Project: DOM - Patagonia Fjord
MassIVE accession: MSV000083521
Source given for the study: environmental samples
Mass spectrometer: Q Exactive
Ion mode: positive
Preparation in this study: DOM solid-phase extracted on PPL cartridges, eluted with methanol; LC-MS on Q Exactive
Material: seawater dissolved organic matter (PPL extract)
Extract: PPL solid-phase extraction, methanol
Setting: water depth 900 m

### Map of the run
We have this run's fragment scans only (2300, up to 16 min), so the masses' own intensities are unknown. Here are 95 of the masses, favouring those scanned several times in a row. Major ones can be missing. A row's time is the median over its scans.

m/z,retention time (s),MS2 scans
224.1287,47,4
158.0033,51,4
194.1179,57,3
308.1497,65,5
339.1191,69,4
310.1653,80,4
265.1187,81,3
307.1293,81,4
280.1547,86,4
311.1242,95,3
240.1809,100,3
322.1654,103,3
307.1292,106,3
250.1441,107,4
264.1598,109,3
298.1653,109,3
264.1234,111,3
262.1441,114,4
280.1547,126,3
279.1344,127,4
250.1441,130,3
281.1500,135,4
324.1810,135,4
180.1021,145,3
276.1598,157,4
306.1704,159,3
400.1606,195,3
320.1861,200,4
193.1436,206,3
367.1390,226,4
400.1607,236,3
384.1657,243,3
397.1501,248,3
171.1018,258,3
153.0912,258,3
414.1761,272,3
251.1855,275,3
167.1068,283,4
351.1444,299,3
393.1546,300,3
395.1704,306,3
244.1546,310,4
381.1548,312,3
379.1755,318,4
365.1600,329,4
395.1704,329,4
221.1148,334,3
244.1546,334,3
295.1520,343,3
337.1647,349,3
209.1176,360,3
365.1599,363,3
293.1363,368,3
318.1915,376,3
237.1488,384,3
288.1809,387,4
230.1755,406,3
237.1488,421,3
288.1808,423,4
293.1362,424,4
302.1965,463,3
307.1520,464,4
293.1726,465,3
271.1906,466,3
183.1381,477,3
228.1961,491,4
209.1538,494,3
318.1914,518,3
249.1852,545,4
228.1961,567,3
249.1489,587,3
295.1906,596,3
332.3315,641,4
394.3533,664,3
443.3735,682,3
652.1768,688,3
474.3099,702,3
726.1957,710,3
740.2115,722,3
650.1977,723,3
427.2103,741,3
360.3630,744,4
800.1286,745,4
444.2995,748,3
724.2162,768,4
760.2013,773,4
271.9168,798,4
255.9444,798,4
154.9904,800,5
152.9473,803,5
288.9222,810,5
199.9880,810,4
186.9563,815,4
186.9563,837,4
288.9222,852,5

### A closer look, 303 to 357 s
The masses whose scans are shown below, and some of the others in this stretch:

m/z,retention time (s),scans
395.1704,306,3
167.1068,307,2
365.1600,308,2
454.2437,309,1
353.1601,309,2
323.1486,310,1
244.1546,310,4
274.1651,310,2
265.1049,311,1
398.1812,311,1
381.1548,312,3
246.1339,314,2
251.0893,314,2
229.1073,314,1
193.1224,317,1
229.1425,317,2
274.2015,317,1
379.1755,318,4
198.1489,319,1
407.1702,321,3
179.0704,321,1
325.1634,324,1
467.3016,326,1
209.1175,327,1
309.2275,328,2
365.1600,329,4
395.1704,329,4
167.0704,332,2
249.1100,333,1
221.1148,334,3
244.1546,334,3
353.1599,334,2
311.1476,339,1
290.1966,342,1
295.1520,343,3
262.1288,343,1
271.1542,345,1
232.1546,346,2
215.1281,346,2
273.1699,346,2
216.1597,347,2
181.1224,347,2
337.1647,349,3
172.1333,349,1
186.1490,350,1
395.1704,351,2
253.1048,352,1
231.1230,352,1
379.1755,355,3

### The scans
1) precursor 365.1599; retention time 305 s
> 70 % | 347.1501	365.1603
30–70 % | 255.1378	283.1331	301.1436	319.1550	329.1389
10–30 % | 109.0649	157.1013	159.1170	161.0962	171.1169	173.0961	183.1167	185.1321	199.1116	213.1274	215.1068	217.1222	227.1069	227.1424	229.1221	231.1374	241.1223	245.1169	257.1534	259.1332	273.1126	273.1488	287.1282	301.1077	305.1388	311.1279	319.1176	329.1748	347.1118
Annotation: Likely formula C19H24O7 ([M+H]+, ion C19H25O7+). Confidence 0.91.
Annotated peaks: 365.1603 = precursor; 329.1389 = C19H21O5+ loss of 2 H2O; 319.1550 = C18H23O5+ loss of CH2O2; 319.1176 = C17H19O6+ loss of C2H6O; 311.1279 = C19H19O4+ loss of 3 H2O; 305.1388 = C17H21O5+ loss of C2H4O2; 301.1436 = C18H21O4+ loss of CH2O2 + H2O; 301.1077 = C17H17O5+; 287.1282 = C17H19O4+ loss of C2H6O3; 283.1331 = C18H19O3+; 273.1488 = C17H21O3+ loss of C2H4O4; 273.1126 = C16H17O4+ loss of C3H8O3; 259.1332 = C16H19O3+; 257.1534 = C17H21O2+; 255.1378 = C17H19O2+; 245.1169 = C15H17O3+; 241.1223 = C16H17O2+; 231.1374 = C15H19O2+; 229.1221 = C15H17O2+; 227.1424 = C16H19O+; 227.1069 = C15H15O2+; 217.1222 = C14H17O2+; 215.1068 = C14H15O2+; 213.1274 = C15H17O+; 199.1116 = C14H15O+; 185.1321 = C14H17+; 183.1167 = C14H15+; 173.0961 = C12H13O+; 171.1169 = C13H15+; 161.0962 = C11H13O+; 159.1170 = C12H15+; 157.1013 = C12H13+; 109.0649 = C7H9O+

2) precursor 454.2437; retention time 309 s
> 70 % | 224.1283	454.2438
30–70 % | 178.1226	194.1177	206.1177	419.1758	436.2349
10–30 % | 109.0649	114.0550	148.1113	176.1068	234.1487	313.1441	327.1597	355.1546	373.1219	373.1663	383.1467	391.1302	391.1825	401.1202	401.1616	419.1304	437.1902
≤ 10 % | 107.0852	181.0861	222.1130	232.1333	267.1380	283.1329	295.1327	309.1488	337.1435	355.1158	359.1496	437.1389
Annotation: Fragments with one fitting formula: 114.0550 C5H8NO2+, 109.0649 C7H9O+, 107.0852 C8H11+. No confident formula. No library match.

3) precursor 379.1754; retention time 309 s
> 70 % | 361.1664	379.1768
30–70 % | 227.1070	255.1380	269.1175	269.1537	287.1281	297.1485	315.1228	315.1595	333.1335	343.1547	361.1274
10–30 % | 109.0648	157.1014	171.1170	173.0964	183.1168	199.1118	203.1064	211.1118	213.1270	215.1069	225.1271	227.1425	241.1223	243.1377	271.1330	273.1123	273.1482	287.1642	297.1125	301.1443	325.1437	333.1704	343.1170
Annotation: Likely formula C20H26O7 ([M+H]+, ion C20H27O7+). Confidence 0.93.
Annotated peaks: 379.1768 = precursor; 343.1547 = C20H23O5+ loss of 2 H2O; 333.1704 = C19H25O5+ loss of CH2O2; 333.1335 = C18H21O6+ loss of C2H6O; 325.1437 = C20H21O4+ loss of 3 H2O; 315.1595 = C19H23O4+ loss of CH2O2 + H2O; 315.1228 = C18H19O5+; 301.1443 = C18H21O4+ loss of C2H6O3; 297.1485 = C19H21O3+; 297.1125 = C18H17O4+; 287.1642 = C18H23O3+ loss of C2H4O4; 287.1281 = C17H19O4+ loss of C3H8O3; 273.1482 = C17H21O3+; 273.1123 = C16H17O4+; 271.1330 = C17H19O3+; 269.1537 = C18H21O2+; 269.1175 = C17H17O3+; 255.1380 = C17H19O2+; 243.1377 = C16H19O2+; 241.1223 = C16H17O2+; 227.1425 = C16H19O+; 227.1070 = C15H15O2+; 225.1271 = C16H17O+; 215.1069 = C14H15O2+; 213.1270 = C15H17O+; 211.1118 = C15H15O+; 203.1064 = C13H15O2+; 199.1118 = C14H15O+; 183.1168 = C14H15+; 173.0964 = C12H13O+; 171.1170 = C13H15+; 157.1014 = C12H13+; 109.0648 = C7H9O+

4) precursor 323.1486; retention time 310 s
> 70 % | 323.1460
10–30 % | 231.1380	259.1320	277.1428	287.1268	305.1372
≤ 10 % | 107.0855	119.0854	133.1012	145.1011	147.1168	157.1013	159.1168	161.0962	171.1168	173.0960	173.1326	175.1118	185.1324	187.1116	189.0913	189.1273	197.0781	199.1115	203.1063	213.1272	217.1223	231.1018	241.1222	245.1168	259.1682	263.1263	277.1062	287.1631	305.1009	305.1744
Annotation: Precursor loses H2O to 305.1372, 2 H2O to 287.1268, CH2O2 to 277.1428, CH2O2 + H2O to 259.1320. Fragments with one fitting formula: 173.1326 C13H17+, 171.1168 C13H15+, 159.1168 C12H15+, 157.1013 C12H13+, 147.1168 C11H15+, 145.1011 C11H13+, 133.1012 C10H13+, 119.0854 C9H11+, 107.0855 C8H11+. No confident formula. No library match.

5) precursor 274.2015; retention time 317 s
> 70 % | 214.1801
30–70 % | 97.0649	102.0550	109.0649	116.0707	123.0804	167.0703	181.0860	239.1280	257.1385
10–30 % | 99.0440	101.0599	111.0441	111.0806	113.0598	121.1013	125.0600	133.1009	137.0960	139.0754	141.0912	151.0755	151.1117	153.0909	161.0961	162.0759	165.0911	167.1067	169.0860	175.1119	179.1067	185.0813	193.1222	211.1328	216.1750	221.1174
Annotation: Best ion formula, uncertain: C14H28NO4+. Confidence 0.89.
Possible structures for C14H27NO4 [M+H]+ (probability): 3-[2-carboxyethyl(2-ethylhexyl)amino]propanoic acid, CCCCC(CC)CN(CCC(=O)O)CCC(=O)O, p=10%; 3-[2-carboxyethyl(octyl)amino]propanoic acid, CCCCCCCCN(CCC(=O)O)CCC(=O)O, p=5%; none of these, p=85%
Annotated peaks: 214.1801 = C12H24NO2+ loss of C2H4O2; 211.1328 = C12H19O3+; 193.1222 = C12H17O2+; 179.1067 = C11H15O2+; 175.1119 = C12H15O+; 162.0759 = C6H12NO4+; 161.0961 = C11H13O+; 141.0912 = C8H13O2+; 139.0754 = C8H11O2+; 137.0960 = C9H13O+; 133.1009 = C10H13+; 125.0600 = C7H9O2+; 116.0707 = C5H10NO2+; 113.0598 = C6H9O2+; 111.0806 = C7H11O+; 111.0441 = C6H7O2+; 109.0649 = C7H9O+; 102.0550 = C4H8NO2+; 101.0599 = C5H9O2+; 99.0440 = C5H7O2+; 97.0649 = C6H9O+

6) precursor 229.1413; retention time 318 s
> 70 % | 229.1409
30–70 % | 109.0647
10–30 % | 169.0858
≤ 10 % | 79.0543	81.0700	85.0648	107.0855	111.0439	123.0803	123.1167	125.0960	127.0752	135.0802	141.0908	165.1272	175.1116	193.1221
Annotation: Tentatively Triethylene glycol monobutyl ether, CCCCOCCOCCOCCO or a related isomer (C10H22O4, [M+Na]+). Confidence 0.66. Likely class: Organooxygen compounds. This ion alone may not settle the call.
Annotated peaks: 229.1409 = precursor; 141.0908 = C8H13O2+; 127.0752 = C7H11O2+; 123.1167 = C9H15+; 109.0647 = C7H9O+; 107.0855 = C8H11+; 85.0648 = C5H9O+; 81.0700 = C6H9+

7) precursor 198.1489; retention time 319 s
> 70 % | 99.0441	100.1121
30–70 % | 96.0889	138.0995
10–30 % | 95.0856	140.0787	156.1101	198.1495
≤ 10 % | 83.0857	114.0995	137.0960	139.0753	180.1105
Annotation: Likely formula C11H19NO2 ([M+H]+, ion C11H20NO2+). Confidence 0.90.
Possible structures for C11H19NO2 [M+H]+ (probability): N-cyclohexyl-4-oxopentanamide, CC(=O)CCC(=O)NC1CCCCC1, p=36%; none of these, p=64%
Annotated peaks: 198.1495 = precursor; 139.0753 = C8H11O2+ loss of C3H9N; 137.0960 = C9H13O+ loss of C2H7NO; 100.1121 = C6H14N+ loss of C5H6O2; 99.0441 = C5H7O2+ loss of C6H13N; 95.0856 = C7H11+; 83.0857 = C6H11+

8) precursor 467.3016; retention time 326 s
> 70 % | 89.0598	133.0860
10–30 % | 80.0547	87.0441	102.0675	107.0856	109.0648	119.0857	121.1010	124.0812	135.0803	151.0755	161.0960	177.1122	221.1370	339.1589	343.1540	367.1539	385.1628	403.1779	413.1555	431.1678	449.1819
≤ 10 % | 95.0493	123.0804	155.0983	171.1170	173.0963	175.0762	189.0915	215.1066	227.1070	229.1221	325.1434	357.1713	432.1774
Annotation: Fragments with one fitting formula: 171.1170 C13H15+, 151.0755 C9H11O2+, 135.0803 C9H11O+, 133.0860 C6H13O3+, 119.0857 C9H11+, 109.0648 C7H9O+, 107.0856 C8H11+, 95.0493 C6H7O+, 89.0598 C4H9O2+, 87.0441 C4H7O2+. Ranked ion formulas (unconfirmed): C26H43O7+, score 0.18. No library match.

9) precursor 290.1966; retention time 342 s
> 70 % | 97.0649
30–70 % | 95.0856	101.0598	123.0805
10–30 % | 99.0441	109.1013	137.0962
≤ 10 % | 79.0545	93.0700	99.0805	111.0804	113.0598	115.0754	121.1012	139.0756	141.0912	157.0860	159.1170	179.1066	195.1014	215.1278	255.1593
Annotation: The ion is C14H28NO5+. Confidence 1.00.
Annotated peaks: 255.1593 = C14H23O4+ loss of H2O + NH3; 215.1278 = C11H19O4+ loss of C3H9NO; 157.0860 = C8H13O3+; 141.0912 = C8H13O2+; 137.0962 = C9H13O+; 115.0754 = C6H11O2+; 113.0598 = C6H9O2+; 109.1013 = C8H13+; 101.0598 = C5H9O2+; 99.0441 = C5H7O2+; 97.0649 = C6H9O+; 95.0856 = C7H11+; 79.0545 = C6H7+

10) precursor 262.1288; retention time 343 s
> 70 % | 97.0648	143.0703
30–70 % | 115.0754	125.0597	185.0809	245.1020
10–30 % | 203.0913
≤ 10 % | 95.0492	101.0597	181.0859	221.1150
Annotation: The ion is C11H20NO6+. Confidence 1.00.
Annotated peaks: 245.1020 = C11H17O6+ loss of NH3; 203.0913 = C9H15O5+ loss of C2H5NO; 185.0809 = C9H13O4+ loss of C2H7NO2; 181.0859 = C10H13O3+; 143.0703 = C7H11O3+; 125.0597 = C7H9O2+; 115.0754 = C6H11O2+; 101.0597 = C5H9O2+; 97.0648 = C6H9O+; 95.0492 = C6H7O+

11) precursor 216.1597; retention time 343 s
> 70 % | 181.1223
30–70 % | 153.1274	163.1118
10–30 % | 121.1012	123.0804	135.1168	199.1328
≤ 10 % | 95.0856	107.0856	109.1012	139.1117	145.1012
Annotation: Likely formula C11H18O3 ([M+NH4]+, ion C11H22NO3+). Confidence 0.96.
Possible structures for C11H18O3 [M+NH4]+ (probability): 5-(6-oxoheptyl)oxolan-2-one, CC(=O)CCCCCC1CCC(=O)O1, p=30%; undecane-2,5,10-trione, CC(=O)CCCCC(=O)CCC(C)=O, p=12%; CC(=O)CCCCC1OC(=O)CC1C (in silico), p=4%; none of these, p=54%
Annotated peaks: 199.1328 = C11H19O3+ loss of NH3; 181.1223 = C11H17O2+ loss of H2O + NH3; 163.1118 = C11H15O+ loss of 2 H2O + NH3; 153.1274 = C10H17O+ loss of CH5NO2; 139.1117 = C9H15O+ loss of C2H7NO2; 135.1168 = C10H15+; 107.0856 = C8H11+; 95.0856 = C7H11+

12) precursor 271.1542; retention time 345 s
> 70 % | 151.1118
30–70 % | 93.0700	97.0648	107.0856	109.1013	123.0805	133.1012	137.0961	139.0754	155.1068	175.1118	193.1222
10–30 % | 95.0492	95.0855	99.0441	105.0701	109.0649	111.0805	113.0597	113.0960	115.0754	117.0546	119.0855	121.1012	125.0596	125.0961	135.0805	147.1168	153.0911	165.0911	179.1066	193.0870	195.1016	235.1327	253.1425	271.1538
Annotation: The ion is C14H23O5+. Confidence 0.97.
Annotated peaks: 271.1538 = precursor; 253.1425 = C14H21O4+ loss of H2O; 235.1327 = C14H19O3+ loss of 2 H2O; 195.1016 = C11H15O3+ loss of C3H8O2; 193.1222 = C12H17O2+ loss of C2H6O3; 179.1066 = C11H15O2+ loss of C3H8O3; 175.1118 = C12H15O+; 165.0911 = C10H13O2+; 155.1068 = C9H15O2+; 153.0911 = C9H13O2+; 151.1118 = C10H15O+; 147.1168 = C11H15+; 139.0754 = C8H11O2+; 137.0961 = C9H13O+; 135.0805 = C9H11O+; 133.1012 = C10H13+; 125.0961 = C8H13O+; 125.0596 = C7H9O2+; 119.0855 = C9H11+; 117.0546 = C5H9O3+; 115.0754 = C6H11O2+; 113.0960 = C7H13O+; 113.0597 = C6H9O2+; 111.0805 = C7H11O+; 109.1013 = C8H13+; 109.0649 = C7H9O+; 107.0856 = C8H11+; 105.0701 = C8H9+; 99.0441 = C5H7O2+; 97.0648 = C6H9O+; 95.0855 = C7H11+; 95.0492 = C6H7O+; 93.0700 = C7H9+

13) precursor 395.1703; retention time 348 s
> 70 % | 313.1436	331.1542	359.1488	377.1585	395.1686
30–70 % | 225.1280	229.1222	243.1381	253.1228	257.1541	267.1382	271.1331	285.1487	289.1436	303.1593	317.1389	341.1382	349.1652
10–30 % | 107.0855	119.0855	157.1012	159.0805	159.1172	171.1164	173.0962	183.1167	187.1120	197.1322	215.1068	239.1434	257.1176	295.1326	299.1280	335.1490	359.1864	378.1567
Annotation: Likely formula C20H26O8 ([M+H]+, ion C20H27O8+). Confidence 0.89.
Annotated peaks: 395.1686 = precursor; 377.1585 = C20H25O7+ loss of H2O; 359.1488 = C20H23O6+ loss of 2 H2O; 349.1652 = C19H25O6+ loss of CH2O2; 341.1382 = C20H21O5+ loss of 3 H2O; 335.1490 = C18H23O6+ loss of C2H4O2; 331.1542 = C19H23O5+ loss of CH2O2 + H2O; 317.1389 = C18H21O5+ loss of C2H6O3; 313.1436 = C19H21O4+; 303.1593 = C18H23O4+ loss of C2H4O4; 299.1280 = C18H19O4+; 295.1326 = C19H19O3+; 289.1436 = C17H21O4+; 285.1487 = C18H21O3+; 271.1331 = C17H19O3+; 267.1382 = C18H19O2+; 257.1541 = C17H21O2+; 257.1176 = C16H17O3+; 253.1228 = C17H17O2+; 243.1381 = C16H19O2+; 239.1434 = C17H19O+; 229.1222 = C15H17O2+; 225.1280 = C16H17O+; 215.1068 = C14H15O2+; 197.1322 = C15H17+; 187.1120 = C13H15O+; 183.1167 = C14H15+; 173.0962 = C12H13O+; 171.1164 = C13H15+; 159.1172 = C12H15+; 159.0805 = C11H11O+; 157.1012 = C12H13+; 119.0855 = C9H11+; 107.0855 = C8H11+

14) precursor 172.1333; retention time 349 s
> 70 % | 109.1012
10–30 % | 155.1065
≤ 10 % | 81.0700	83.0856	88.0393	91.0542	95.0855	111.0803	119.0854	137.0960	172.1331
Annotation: Likely formula C9H14O2 ([M+NH4]+, ion C9H18NO2+). Confidence 0.83.
Annotated peaks: 172.1331 = precursor; 155.1065 = C9H15O2+ loss of NH3; 137.0960 = C9H13O+ loss of H2O + NH3; 119.0854 = C9H11+ loss of 2 H2O + NH3; 109.1012 = C8H13+ loss of CH5NO2; 95.0855 = C7H11+ loss of C2H7NO2; 83.0856 = C6H11+ loss of C3H7NO2; 81.0700 = C6H9+ loss of C3H9NO2

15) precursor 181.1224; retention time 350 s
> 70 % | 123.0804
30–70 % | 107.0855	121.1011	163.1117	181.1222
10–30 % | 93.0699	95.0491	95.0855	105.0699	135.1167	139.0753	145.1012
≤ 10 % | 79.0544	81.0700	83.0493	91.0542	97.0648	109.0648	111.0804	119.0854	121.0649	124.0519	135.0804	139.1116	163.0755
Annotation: Elutes with scan 11, and together they fit one molecule, C11H18O3, as [M+NH4]+ there and [M+H-H2O]+ here. So this ion is probably C11H17O2+.
Annotated peaks: 181.1222 = precursor; 163.1117 = C11H15O+ loss of H2O; 145.1012 = C11H13+ loss of 2 H2O; 139.1116 = C9H15O+ loss of C2H2O; 139.0753 = C8H11O2+ loss of C3H6; 135.1167 = C10H15+ loss of CH2O2; 135.0804 = C9H11O+ loss of C2H6O; 121.0649 = C8H9O+ loss of C3H8O; 119.0854 = C9H11+ loss of C2H6O2; 111.0804 = C7H11O+ loss of C4H6O; 109.0648 = C7H9O+ loss of C4H8O; 107.0855 = C8H11+ loss of C3H6O2; 105.0699 = C8H9+ loss of C3H8O2; 95.0855 = C7H11+ loss of C4H6O2; 95.0491 = C6H7O+ loss of C5H10O; 93.0699 = C7H9+ loss of C4H8O2; 81.0700 = C6H9+; 79.0544 = C6H7+

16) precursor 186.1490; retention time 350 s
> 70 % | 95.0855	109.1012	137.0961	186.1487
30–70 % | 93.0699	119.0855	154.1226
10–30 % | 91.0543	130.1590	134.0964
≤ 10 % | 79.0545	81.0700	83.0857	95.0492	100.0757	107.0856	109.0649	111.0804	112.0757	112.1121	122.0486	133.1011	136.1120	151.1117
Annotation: The ion is C10H20NO2+. Confidence 1.00.
Annotated peaks: 186.1487 = precursor; 154.1226 = C9H16NO+ loss of CH4O; 151.1117 = C10H15O+ loss of H2O + NH3; 137.0961 = C9H13O+; 136.1120 = C9H14N+; 134.0964 = C9H12N+; 133.1011 = C10H13+ loss of 2 H2O + NH3; 130.1590 = C8H20N+ loss of C2O2; 119.0855 = C9H11+; 112.1121 = C7H14N+ loss of C3H6O2; 111.0804 = C7H11O+ loss of C3H9NO; 109.1012 = C8H13+ loss of C2H7NO2; 109.0649 = C7H9O+; 107.0856 = C8H11+; 100.0757 = C5H10NO+ loss of C5H10O; 95.0855 = C7H11+ loss of C3H9NO2; 95.0492 = C6H7O+; 93.0699 = C7H9+; 91.0543 = C7H7+; 81.0700 = C6H9+; 79.0545 = C6H7+

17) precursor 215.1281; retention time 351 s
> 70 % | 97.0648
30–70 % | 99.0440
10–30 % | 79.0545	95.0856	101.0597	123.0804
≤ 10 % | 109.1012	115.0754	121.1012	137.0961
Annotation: Likely formula C11H18O4 ([M+H]+, ion C11H19O4+). Confidence 0.91.
Annotated peaks: 137.0961 = C9H13O+ loss of C2H6O3; 109.1012 = C8H13+; 101.0597 = C5H9O2+; 99.0440 = C5H7O2+; 97.0648 = C6H9O+; 95.0856 = C7H11+; 79.0545 = C6H7+

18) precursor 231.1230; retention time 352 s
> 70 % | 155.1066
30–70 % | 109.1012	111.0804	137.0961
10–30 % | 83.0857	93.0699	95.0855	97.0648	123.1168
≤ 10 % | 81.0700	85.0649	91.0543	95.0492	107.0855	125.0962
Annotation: Best ion formula, uncertain: C11H19O5+. Confidence 0.56.
Annotated peaks: 155.1066 = C9H15O2+ loss of C2H4O3; 137.0961 = C9H13O+ loss of C2H6O4; 123.1168 = C9H15+; 111.0804 = C7H11O+; 109.1012 = C8H13+; 107.0855 = C8H11+; 97.0648 = C6H9O+; 95.0855 = C7H11+; 95.0492 = C6H7O+; 93.0699 = C7H9+; 91.0543 = C7H7+; 85.0649 = C5H9O+; 83.0857 = C6H11+; 81.0700 = C6H9+

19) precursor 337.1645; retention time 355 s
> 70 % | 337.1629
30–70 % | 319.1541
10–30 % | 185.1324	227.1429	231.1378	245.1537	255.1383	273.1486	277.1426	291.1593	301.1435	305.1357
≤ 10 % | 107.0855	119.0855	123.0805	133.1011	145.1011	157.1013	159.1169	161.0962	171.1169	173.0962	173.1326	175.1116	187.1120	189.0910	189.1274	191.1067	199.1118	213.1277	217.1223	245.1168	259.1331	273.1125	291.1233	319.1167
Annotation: Likely formula C18H24O6 ([M+H]+, ion C18H25O6+). Confidence 0.97.
Annotated peaks: 337.1629 = precursor; 319.1541 = C18H23O5+ loss of H2O; 301.1435 = C18H21O4+ loss of 2 H2O; 291.1593 = C17H23O4+ loss of CH2O2; 291.1233 = C16H19O5+ loss of C2H6O; 277.1426 = C16H21O4+ loss of C2H4O2; 273.1486 = C17H21O3+ loss of CH2O2 + H2O; 273.1125 = C16H17O4+; 259.1331 = C16H19O3+ loss of C2H6O3; 255.1383 = C17H19O2+; 245.1537 = C16H21O2+ loss of C2H4O4; 245.1168 = C15H17O3+ loss of C3H8O3; 231.1378 = C15H19O2+; 227.1429 = C16H19O+; 217.1223 = C14H17O2+; 213.1277 = C15H17O+; 199.1118 = C14H15O+; 191.1067 = C12H15O2+; 189.1274 = C13H17O+; 189.0910 = C12H13O2+; 187.1120 = C13H15O+; 185.1324 = C14H17+; 175.1116 = C12H15O+; 173.1326 = C13H17+; 173.0962 = C12H13O+; 171.1169 = C13H15+; 161.0962 = C11H13O+; 159.1169 = C12H15+; 157.1013 = C12H13+; 145.1011 = C11H13+; 133.1011 = C10H13+; 119.0855 = C9H11+; 107.0855 = C8H11+

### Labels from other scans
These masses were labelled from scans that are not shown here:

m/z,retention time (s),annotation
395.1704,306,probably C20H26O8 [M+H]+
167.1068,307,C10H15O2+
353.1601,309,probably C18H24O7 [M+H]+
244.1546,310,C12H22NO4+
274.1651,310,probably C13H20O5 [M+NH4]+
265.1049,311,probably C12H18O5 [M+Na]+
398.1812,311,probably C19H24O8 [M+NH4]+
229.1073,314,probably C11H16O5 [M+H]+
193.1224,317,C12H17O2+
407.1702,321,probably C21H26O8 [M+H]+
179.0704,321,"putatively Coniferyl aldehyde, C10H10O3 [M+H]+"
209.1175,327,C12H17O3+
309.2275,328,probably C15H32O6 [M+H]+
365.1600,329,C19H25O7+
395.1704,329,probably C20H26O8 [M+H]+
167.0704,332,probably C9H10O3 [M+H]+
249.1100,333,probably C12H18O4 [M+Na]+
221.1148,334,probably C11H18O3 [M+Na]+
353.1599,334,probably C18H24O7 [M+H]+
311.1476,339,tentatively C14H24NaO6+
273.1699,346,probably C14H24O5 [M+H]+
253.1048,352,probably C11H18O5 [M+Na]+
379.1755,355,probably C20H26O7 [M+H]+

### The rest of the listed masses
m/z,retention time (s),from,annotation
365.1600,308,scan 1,probably C19H24O7 [M+H]+
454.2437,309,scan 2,unassigned
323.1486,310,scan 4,unassigned
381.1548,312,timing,probably [M+H]+ of the molecule that gives 398.1812 (C19H24O8)
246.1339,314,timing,probably [M+NH4]+ of the molecule that gives 229.1073 (C11H16O5)
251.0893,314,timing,probably [M+Na]+ of the molecule that gives 229.1073 (C11H16O5)
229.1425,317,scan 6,"tentatively Triethylene glycol monobutyl ether or an isomer, C10H22O4 [M+Na]+, usually a lab contaminant"
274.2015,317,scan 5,tentatively C14H28NO4+
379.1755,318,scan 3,probably C20H26O7 [M+H]+
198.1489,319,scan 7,probably C11H19NO2 [M+H]+
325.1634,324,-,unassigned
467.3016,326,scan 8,unassigned
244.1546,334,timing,probably [M+NH4]+ of the molecule that gives 249.1100 (C12H18O4)
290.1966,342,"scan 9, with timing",probably [M+NH4]+ of the molecule that gives 273.1699 (C14H24O5)
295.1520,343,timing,probably [M+Na]+ of the molecule that gives 273.1699 (C14H24O5)
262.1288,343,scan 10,C11H20NO6+
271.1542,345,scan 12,C14H23O5+
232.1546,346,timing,probably [M+NH4]+ of the molecule that gives 215.1281 (C11H18O4)
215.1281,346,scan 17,probably C11H18O4 [M+H]+
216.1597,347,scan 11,probably C11H18O3 [M+NH4]+
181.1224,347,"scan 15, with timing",probably [M+H-H2O]+ of the molecule that gives 216.1597 (C11H18O3)
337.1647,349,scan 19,probably C18H24O6 [M+H]+
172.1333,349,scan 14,probably C9H14O2 [M+NH4]+
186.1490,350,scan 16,C10H20NO2+
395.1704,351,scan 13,probably C20H26O8 [M+H]+
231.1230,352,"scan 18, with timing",probably [M+H]+ of the molecule that gives 253.1048 (C11H18O5)

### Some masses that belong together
- At 311 s, 2 masses probably come from one molecule, C19H24O8: 398.1812 [M+NH4]+ and 381.1548 [M+H]+.
- At 314 s, 3 masses probably come from one molecule, C11H16O5: 229.1073 [M+H]+, 251.0893 [M+Na]+ and 246.1339 [M+NH4]+.
- At 333 s, 2 masses probably come from one molecule, C12H18O4: 249.1100 [M+Na]+ and 244.1546 [M+NH4]+.
- At 346 s, 2 masses probably come from one molecule, C11H18O4: 215.1281 [M+H]+ and 232.1546 [M+NH4]+.
- At 346 s, 3 masses probably come from one molecule, C14H24O5: 273.1699 [M+H]+, 295.1520 [M+Na]+ and 290.1966 [M+NH4]+.
- At 347 s, 2 masses probably come from one molecule, C11H18O3: 216.1597 [M+NH4]+ and 181.1224 [M+H-H2O]+.
- At 352 s, 2 masses probably come from one molecule, C11H18O5: 253.1048 [M+Na]+ and 231.1230 [M+H]+.